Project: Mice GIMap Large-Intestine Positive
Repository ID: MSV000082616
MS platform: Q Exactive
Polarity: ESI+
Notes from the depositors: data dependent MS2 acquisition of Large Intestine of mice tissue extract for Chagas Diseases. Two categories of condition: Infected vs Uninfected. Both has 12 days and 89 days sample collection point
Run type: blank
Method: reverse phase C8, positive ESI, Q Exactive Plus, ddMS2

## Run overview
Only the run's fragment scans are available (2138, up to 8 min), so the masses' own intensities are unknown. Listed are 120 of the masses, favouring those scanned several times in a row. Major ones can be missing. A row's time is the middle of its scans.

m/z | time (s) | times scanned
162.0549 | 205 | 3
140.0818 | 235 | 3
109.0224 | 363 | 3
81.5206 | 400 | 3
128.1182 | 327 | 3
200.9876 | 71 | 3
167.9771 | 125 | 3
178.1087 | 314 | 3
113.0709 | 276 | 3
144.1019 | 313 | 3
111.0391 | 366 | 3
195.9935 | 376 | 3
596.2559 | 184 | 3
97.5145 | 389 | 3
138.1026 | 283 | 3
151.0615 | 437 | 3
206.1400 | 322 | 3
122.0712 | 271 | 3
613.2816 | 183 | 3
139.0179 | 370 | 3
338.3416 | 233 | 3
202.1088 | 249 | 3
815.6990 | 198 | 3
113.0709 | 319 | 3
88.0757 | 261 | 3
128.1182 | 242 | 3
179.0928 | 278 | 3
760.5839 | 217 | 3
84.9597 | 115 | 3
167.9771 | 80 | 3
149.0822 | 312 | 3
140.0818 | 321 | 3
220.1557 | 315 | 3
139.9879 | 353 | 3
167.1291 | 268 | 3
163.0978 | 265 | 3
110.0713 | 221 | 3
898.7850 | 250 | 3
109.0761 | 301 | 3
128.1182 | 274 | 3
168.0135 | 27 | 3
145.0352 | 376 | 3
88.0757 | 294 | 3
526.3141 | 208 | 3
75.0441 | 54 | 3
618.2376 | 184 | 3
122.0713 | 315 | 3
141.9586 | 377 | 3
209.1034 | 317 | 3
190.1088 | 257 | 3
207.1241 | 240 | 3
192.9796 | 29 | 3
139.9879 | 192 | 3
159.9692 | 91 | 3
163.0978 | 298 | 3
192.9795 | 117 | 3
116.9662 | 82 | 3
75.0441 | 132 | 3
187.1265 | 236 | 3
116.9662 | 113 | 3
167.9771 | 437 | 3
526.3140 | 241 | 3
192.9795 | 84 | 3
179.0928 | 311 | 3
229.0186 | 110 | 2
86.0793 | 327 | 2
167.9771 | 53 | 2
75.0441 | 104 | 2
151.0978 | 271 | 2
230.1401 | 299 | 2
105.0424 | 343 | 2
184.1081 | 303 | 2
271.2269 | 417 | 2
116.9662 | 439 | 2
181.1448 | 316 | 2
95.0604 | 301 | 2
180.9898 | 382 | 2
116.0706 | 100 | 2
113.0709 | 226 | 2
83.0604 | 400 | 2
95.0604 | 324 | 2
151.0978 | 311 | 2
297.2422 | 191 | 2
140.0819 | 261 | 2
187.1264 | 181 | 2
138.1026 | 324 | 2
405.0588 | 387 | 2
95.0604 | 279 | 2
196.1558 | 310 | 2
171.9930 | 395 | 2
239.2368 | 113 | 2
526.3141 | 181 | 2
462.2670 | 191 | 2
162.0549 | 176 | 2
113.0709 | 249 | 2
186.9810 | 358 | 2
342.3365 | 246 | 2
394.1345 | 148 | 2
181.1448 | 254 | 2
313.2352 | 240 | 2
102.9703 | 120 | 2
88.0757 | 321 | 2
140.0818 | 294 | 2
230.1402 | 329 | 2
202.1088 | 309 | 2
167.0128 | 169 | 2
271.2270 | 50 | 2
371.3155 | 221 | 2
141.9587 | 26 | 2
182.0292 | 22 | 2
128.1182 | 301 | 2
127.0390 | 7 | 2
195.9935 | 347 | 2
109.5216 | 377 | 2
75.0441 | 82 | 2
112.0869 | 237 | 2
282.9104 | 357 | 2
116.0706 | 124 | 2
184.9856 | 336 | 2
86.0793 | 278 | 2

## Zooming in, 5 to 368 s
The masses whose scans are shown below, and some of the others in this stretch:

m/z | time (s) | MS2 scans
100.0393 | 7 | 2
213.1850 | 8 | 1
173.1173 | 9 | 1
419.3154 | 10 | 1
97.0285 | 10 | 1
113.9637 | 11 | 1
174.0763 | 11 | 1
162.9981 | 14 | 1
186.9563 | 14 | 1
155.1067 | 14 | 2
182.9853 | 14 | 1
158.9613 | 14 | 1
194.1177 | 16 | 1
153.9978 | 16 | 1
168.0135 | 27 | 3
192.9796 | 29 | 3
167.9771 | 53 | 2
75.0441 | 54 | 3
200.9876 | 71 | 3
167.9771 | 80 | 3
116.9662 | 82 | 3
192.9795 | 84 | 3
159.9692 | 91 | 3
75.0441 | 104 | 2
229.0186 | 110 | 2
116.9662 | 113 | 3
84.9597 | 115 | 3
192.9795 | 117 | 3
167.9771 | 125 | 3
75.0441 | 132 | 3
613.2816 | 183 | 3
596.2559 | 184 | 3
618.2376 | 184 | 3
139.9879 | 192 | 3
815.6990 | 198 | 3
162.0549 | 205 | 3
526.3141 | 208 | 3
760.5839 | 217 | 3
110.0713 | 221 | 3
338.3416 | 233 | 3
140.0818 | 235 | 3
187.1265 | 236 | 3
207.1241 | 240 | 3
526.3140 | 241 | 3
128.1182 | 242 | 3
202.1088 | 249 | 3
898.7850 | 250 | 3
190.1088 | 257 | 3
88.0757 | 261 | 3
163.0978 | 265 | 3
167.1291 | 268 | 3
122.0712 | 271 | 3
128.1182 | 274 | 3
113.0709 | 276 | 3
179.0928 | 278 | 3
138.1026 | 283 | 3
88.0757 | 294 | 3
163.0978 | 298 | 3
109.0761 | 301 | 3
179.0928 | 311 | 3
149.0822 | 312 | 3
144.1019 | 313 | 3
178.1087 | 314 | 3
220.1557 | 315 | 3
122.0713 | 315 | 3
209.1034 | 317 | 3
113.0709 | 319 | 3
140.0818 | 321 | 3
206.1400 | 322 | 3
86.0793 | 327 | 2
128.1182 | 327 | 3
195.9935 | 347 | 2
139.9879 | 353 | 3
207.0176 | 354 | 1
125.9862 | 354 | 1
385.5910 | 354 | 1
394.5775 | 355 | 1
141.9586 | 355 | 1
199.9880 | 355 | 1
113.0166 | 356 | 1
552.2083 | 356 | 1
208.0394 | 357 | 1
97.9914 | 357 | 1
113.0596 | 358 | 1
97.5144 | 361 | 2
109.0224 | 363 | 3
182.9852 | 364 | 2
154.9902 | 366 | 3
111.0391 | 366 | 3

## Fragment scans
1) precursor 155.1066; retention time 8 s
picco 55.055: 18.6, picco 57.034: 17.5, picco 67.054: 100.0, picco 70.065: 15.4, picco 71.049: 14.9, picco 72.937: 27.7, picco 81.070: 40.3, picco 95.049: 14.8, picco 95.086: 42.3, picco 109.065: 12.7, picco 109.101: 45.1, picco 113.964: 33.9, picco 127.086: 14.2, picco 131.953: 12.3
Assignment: Neutral losses: CH2O2 to 109.101, C2H6O to 109.065, C2H4O2 to 95.086. By mass alone: 127.086 C6H11N2O+, 109.101 C8H13+, 109.065 C7H9O+, 95.086 C7H11+, 95.049 C6H7O+, 81.070 C6H9+, 71.049 C4H7O+, 67.054 C5H7+, 57.034 C3H5O+, 55.055 C4H7+. No confident formula. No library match.

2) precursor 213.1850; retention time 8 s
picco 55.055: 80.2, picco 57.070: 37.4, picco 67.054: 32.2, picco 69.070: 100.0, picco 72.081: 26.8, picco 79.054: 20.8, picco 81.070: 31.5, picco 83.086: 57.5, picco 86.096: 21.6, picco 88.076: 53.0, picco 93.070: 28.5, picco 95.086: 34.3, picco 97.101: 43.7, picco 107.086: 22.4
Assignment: By mass alone: 97.101 C7H13+, 95.086 C7H11+, 83.086 C6H11+, 81.070 C6H9+, 69.070 C5H9+, 67.054 C5H7+, 57.070 C4H9+, 55.055 C4H7+. No confident formula. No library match.

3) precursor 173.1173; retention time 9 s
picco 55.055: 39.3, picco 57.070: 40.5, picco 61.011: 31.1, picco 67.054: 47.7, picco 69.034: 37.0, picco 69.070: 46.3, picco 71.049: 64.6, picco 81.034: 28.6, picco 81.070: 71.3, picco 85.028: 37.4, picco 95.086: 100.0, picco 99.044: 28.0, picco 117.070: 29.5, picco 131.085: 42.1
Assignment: By mass alone: 99.044 C5H7O2+, 95.086 C7H11+, 85.028 C4H5O2+, 81.070 C6H9+, 71.049 C4H7O+, 69.070 C5H9+, 69.034 C4H5O+, 67.054 C5H7+, 57.070 C4H9+, 55.055 C4H7+. No confident formula. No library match.

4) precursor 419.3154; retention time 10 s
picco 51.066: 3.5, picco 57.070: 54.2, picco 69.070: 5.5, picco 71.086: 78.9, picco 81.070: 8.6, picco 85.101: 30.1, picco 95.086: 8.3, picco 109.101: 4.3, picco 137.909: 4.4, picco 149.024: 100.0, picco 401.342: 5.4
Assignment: Likely formula C26H42O4 ([M+H]+, ion C26H43O4+). Likely class: Benzene and substituted derivatives.
Peak assignments: 57.070: C4H9+ | 69.070: C5H9+ | 71.086: C5H11+ | 81.070: C6H9+ | 85.101: C6H13+ | 95.086: C7H11+ | 109.101: C8H13+ | 149.024: C8H5O3+

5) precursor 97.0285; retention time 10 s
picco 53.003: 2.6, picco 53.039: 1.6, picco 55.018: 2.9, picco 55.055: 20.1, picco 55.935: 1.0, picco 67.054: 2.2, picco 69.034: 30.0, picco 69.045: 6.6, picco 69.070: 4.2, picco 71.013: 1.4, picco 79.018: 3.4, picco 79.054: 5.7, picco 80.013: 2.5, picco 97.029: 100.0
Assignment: Ion formula C5H5O2+; adduct and structure open. May be an in-source fragment.

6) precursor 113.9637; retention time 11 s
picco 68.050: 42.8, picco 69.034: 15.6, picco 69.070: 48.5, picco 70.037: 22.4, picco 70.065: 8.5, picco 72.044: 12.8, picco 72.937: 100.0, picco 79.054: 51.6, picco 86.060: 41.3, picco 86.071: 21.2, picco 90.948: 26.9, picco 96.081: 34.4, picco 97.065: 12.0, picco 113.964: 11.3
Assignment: Likely iron adduct ion: FeC2H4NO+.

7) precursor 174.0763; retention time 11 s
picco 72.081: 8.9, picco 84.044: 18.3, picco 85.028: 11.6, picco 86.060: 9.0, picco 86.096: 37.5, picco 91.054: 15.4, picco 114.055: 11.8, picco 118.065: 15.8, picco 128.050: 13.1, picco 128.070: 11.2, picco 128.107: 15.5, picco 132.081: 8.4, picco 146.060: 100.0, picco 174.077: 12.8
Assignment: Ion formula C7H12NO4+; adduct and structure open.

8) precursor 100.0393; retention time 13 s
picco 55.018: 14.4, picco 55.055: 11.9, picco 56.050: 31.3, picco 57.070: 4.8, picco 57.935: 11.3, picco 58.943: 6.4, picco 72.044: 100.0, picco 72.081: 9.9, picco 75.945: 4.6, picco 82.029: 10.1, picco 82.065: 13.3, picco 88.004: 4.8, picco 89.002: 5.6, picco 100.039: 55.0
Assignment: [M+H]+ of C4H5NO2; best candidate, uncertain: Succinimide, O=C1CCC(=O)N1.
Possible structures for C4H5NO2 [M+H]+ (probability): 0.55 Succinimide, O=C1CCC(=O)N1 | 0.12 5-iminooxolan-2-one, N=C1CCC(=O)O1 | 0.33 other
Peak assignments: 55.018: C3H3O+ loss of CH3NO | 56.050: C3H6N+ loss of CO2 | 72.044: C3H6NO+ loss of CO | 82.029: C4H4NO+ loss of H2O | 100.039: C4H6NO2+ precursor

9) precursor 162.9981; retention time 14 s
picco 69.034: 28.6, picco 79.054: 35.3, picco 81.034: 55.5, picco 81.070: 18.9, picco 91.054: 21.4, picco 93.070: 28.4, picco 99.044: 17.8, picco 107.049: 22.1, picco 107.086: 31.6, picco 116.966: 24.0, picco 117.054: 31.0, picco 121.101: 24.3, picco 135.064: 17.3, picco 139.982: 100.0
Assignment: Likely inorganic or metal-containing ion. This scan alone may not settle the call.

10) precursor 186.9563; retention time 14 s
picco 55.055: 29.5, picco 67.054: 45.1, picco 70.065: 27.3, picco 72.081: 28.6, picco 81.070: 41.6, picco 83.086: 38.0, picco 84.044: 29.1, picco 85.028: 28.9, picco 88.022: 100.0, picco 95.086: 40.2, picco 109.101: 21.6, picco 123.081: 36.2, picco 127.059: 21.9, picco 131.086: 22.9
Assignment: Likely inorganic or metal-containing ion. This scan alone may not settle the call.

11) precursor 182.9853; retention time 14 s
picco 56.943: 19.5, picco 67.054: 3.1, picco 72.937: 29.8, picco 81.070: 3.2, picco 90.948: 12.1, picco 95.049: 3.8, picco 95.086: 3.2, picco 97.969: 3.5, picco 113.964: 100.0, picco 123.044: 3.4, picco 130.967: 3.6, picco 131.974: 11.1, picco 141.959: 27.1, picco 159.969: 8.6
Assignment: Likely inorganic or metal-containing ion.

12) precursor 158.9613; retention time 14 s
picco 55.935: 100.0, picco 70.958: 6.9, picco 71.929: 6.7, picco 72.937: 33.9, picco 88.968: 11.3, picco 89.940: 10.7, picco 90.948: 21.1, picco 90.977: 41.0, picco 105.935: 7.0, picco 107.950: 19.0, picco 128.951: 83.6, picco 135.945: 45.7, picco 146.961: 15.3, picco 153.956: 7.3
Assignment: Likely salt cluster ion.

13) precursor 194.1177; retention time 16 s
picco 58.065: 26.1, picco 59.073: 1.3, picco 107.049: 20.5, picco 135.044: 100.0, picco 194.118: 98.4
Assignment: [M]+ of C11H16NO2; best candidate, uncertain: (4-carboxyphenyl)methyl-trimethylazanium, C[N+](C)(C)Cc1ccc(C(=O)O)cc1.
Possible structures for C11H16NO2 [M]+ (probability): 0.58 (4-carboxyphenyl)methyl-trimethylazanium, C[N+](C)(C)Cc1ccc(C(=O)O)cc1 | 0.06 (3-carboxyphenyl)methyl-trimethylazanium, C[N+](C)(C)Cc1cccc(C(=O)O)c1 | 0.36 other
Peak assignments: 58.065: C3H8N+ | 107.049: C7H7O+ loss of C4H9NO | 135.044: C8H7O2+ loss of C3H9N | 194.118: C11H16NO2+ precursor

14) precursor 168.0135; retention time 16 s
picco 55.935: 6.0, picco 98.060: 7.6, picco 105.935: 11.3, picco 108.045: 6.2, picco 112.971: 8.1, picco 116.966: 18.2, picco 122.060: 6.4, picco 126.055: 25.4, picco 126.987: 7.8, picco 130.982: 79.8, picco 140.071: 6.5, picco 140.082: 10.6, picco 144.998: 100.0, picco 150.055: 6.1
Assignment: No confident formula. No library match.

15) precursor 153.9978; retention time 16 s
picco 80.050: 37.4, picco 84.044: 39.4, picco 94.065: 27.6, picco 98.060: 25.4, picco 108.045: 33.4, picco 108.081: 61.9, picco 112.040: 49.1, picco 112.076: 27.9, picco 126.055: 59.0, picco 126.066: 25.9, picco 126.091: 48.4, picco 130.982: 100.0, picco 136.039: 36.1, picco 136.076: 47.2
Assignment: Likely inorganic or metal-containing ion. This scan alone may not settle the call.

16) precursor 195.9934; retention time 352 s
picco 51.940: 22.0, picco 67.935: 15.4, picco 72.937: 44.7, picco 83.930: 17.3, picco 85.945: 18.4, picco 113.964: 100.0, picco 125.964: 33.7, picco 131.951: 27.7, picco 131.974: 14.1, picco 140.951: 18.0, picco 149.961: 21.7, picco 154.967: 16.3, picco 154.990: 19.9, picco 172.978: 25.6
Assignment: Likely inorganic or metal-containing ion.

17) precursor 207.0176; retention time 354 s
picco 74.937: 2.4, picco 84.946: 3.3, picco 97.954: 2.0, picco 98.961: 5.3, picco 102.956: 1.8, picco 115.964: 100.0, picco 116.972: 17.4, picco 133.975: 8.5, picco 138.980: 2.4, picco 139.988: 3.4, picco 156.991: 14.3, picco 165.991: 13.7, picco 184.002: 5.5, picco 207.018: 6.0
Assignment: Likely inorganic or metal-containing ion.

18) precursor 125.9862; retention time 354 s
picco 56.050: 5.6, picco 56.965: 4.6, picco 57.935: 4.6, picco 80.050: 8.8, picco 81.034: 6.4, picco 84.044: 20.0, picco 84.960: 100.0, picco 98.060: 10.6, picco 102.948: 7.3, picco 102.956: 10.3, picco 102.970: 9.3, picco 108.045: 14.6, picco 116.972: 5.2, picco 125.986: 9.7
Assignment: Likely calcium adduct ion: CaC3H4NO2+.

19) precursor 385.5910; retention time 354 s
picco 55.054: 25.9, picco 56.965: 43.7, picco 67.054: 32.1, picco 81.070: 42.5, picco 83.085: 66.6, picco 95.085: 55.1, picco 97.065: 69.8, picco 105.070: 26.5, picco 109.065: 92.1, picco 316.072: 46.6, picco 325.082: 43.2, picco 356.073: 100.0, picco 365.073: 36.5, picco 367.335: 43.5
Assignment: By mass alone: 109.065 C7H9O+, 105.070 C8H9+, 97.065 C6H9O+, 95.085 C7H11+, 83.085 C6H11+, 81.070 C6H9+, 67.054 C5H7+, 55.054 C4H7+. No confident formula. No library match.

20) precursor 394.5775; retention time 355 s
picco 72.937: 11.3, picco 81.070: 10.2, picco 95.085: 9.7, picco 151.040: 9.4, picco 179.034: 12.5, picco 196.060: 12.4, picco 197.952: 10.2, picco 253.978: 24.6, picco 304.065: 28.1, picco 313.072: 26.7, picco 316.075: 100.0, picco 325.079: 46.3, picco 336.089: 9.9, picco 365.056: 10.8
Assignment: By mass alone: 95.085 C7H11+, 81.070 C6H9+. No confident formula. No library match.

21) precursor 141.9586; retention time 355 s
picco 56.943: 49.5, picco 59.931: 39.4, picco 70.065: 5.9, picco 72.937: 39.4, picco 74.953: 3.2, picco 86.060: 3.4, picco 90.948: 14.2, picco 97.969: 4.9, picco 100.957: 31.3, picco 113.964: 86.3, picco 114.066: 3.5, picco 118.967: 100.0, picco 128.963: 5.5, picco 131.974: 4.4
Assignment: Likely inorganic or metal-containing ion.

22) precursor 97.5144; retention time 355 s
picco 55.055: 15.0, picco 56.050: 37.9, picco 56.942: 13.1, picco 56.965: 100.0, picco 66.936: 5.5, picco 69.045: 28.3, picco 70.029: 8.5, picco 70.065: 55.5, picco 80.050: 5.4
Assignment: No confident formula. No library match.

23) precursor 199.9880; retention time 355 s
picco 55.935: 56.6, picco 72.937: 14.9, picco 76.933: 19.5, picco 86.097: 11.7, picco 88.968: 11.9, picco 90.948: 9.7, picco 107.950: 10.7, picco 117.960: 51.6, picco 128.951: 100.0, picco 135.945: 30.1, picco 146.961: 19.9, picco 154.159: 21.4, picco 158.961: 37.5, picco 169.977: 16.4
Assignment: Likely inorganic or metal-containing ion.

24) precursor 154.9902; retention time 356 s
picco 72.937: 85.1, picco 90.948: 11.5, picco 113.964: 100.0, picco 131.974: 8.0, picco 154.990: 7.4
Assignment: Likely inorganic or metal-containing ion.

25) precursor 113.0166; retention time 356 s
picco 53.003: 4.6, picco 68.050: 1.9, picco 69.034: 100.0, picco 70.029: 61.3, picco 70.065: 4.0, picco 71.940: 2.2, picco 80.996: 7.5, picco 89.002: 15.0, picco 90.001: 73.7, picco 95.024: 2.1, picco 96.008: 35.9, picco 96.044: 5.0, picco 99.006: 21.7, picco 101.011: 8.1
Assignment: No confident formula. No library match.

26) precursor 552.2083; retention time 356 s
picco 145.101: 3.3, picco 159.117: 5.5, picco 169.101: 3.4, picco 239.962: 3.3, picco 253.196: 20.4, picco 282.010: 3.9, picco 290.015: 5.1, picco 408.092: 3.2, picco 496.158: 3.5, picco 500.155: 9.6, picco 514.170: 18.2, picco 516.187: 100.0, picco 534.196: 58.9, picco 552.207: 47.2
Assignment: Neutral losses: 2 H2O to 516.187. By mass alone: 159.117 C12H15+. No confident formula. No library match.

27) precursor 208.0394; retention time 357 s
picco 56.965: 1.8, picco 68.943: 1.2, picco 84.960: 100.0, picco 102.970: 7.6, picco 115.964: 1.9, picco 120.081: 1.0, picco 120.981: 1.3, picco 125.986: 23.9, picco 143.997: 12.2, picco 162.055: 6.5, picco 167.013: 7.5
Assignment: Likely calcium adduct ion: CaC7H10N3O2+.

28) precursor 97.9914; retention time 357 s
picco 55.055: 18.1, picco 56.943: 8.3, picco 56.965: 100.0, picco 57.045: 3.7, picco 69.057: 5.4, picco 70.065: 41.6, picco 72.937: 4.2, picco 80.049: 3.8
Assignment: No confident formula. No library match.

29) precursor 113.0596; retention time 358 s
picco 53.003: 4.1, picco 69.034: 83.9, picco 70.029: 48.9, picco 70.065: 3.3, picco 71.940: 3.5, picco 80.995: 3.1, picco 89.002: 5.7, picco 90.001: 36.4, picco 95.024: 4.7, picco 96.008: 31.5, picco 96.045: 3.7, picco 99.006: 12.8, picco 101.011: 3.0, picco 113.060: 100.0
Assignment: Ion formula C6H9O2+; adduct and structure open.

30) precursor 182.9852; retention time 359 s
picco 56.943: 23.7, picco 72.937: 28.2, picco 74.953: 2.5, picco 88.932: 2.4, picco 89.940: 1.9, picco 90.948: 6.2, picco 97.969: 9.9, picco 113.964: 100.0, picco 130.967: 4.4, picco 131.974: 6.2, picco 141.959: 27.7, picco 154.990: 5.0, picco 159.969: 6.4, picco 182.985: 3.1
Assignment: Likely inorganic or metal-containing ion.

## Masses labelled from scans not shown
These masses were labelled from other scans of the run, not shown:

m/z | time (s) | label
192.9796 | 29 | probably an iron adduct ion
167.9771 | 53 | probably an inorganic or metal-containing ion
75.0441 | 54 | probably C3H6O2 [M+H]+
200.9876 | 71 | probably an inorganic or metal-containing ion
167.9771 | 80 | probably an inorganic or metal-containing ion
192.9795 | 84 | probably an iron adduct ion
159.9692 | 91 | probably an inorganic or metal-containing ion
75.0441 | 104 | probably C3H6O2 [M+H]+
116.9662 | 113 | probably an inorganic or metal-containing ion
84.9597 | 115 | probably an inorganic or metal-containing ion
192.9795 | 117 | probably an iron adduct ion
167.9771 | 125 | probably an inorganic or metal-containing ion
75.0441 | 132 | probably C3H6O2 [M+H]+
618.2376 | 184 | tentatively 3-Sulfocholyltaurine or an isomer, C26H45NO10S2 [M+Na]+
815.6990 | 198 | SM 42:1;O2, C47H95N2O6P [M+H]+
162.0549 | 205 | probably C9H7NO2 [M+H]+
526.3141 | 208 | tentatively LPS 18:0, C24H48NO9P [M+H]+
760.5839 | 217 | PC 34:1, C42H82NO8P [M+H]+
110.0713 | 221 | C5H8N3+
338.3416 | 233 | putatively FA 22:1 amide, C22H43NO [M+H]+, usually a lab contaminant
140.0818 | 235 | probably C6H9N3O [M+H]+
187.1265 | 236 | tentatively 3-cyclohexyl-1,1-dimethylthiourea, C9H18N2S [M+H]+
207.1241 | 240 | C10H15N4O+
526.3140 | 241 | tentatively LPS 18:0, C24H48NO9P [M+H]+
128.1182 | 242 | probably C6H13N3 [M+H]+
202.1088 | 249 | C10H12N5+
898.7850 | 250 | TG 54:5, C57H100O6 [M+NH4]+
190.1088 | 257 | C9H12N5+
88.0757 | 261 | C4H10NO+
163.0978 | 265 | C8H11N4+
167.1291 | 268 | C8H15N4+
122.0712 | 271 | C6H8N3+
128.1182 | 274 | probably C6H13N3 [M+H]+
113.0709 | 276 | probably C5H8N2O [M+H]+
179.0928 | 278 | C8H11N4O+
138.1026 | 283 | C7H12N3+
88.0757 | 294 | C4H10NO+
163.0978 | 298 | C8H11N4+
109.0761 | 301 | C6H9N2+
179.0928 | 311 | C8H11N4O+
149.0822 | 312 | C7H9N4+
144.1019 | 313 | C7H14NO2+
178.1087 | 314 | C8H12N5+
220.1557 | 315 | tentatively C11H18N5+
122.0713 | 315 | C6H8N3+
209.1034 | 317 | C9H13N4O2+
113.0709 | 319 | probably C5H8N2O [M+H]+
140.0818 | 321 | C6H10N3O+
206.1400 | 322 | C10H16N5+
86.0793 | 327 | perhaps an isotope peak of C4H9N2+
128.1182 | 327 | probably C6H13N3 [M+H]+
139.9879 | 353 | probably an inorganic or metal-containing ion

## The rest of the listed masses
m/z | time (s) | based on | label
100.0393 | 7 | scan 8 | tentatively Succinimide, C4H5NO2 [M+H]+
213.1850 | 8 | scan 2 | unassigned
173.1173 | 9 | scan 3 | unassigned
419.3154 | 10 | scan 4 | probably C26H42O4 [M+H]+
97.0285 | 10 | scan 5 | probably C5H5O2+
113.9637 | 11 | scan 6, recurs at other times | probably an iron adduct ion (perhaps background, or a peak's tail)
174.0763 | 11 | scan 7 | probably C7H12NO4+
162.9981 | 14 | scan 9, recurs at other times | probably an inorganic or metal-containing ion (perhaps background, or a peak's tail)
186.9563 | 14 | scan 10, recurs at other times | probably an inorganic or metal-containing ion (perhaps background, or a peak's tail)
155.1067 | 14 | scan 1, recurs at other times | unassigned (perhaps background, or a peak's tail)
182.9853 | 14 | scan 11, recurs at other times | probably an inorganic or metal-containing ion (perhaps background, or a peak's tail)
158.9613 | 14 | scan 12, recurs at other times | probably a salt cluster ion (perhaps background, or a peak's tail)
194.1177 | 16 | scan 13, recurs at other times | tentatively (4-carboxyphenyl)methyl-trimethylazanium, C11H16NO2 [M]+, usually a lab contaminant (perhaps background, or a peak's tail)
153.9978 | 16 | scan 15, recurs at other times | probably an inorganic or metal-containing ion (perhaps background, or a peak's tail)
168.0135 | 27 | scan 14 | unassigned
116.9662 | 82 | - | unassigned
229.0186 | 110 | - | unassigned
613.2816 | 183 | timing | probably [M+NH4]+ of the molecule that gives 618.2376 (tentatively 3-Sulfocholyltaurine or an isomer)
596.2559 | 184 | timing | probably [M+H]+ of the molecule that gives 618.2376 (tentatively 3-Sulfocholyltaurine or an isomer)
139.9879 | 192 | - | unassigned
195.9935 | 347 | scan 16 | probably an inorganic or metal-containing ion
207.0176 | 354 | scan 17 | probably an inorganic or metal-containing ion
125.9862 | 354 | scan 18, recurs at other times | probably a calcium adduct ion (perhaps background, or a peak's tail)
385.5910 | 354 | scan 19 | unassigned
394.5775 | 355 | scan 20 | unassigned
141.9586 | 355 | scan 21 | probably an inorganic or metal-containing ion
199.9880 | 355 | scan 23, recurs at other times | probably an inorganic or metal-containing ion (perhaps background, or a peak's tail)
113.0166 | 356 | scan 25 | unassigned
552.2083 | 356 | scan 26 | unassigned
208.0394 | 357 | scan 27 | probably a calcium adduct ion
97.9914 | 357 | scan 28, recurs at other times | unassigned (perhaps background, or a peak's tail)
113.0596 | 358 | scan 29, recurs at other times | probably C6H9O2+ (perhaps background, or a peak's tail)
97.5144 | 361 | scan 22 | unassigned
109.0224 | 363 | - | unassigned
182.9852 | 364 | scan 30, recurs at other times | probably an inorganic or metal-containing ion (perhaps background, or a peak's tail)
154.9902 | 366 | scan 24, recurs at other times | probably an inorganic or metal-containing ion (perhaps background, or a peak's tail)
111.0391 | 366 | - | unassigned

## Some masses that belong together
- At 184 s, 3 masses probably come from one molecule, tentatively 3-Sulfocholyltaurine or an isomer (C26H45NO10S2): 618.2376 [M+Na]+, 596.2559 [M+H]+ and 613.2816 [M+NH4]+.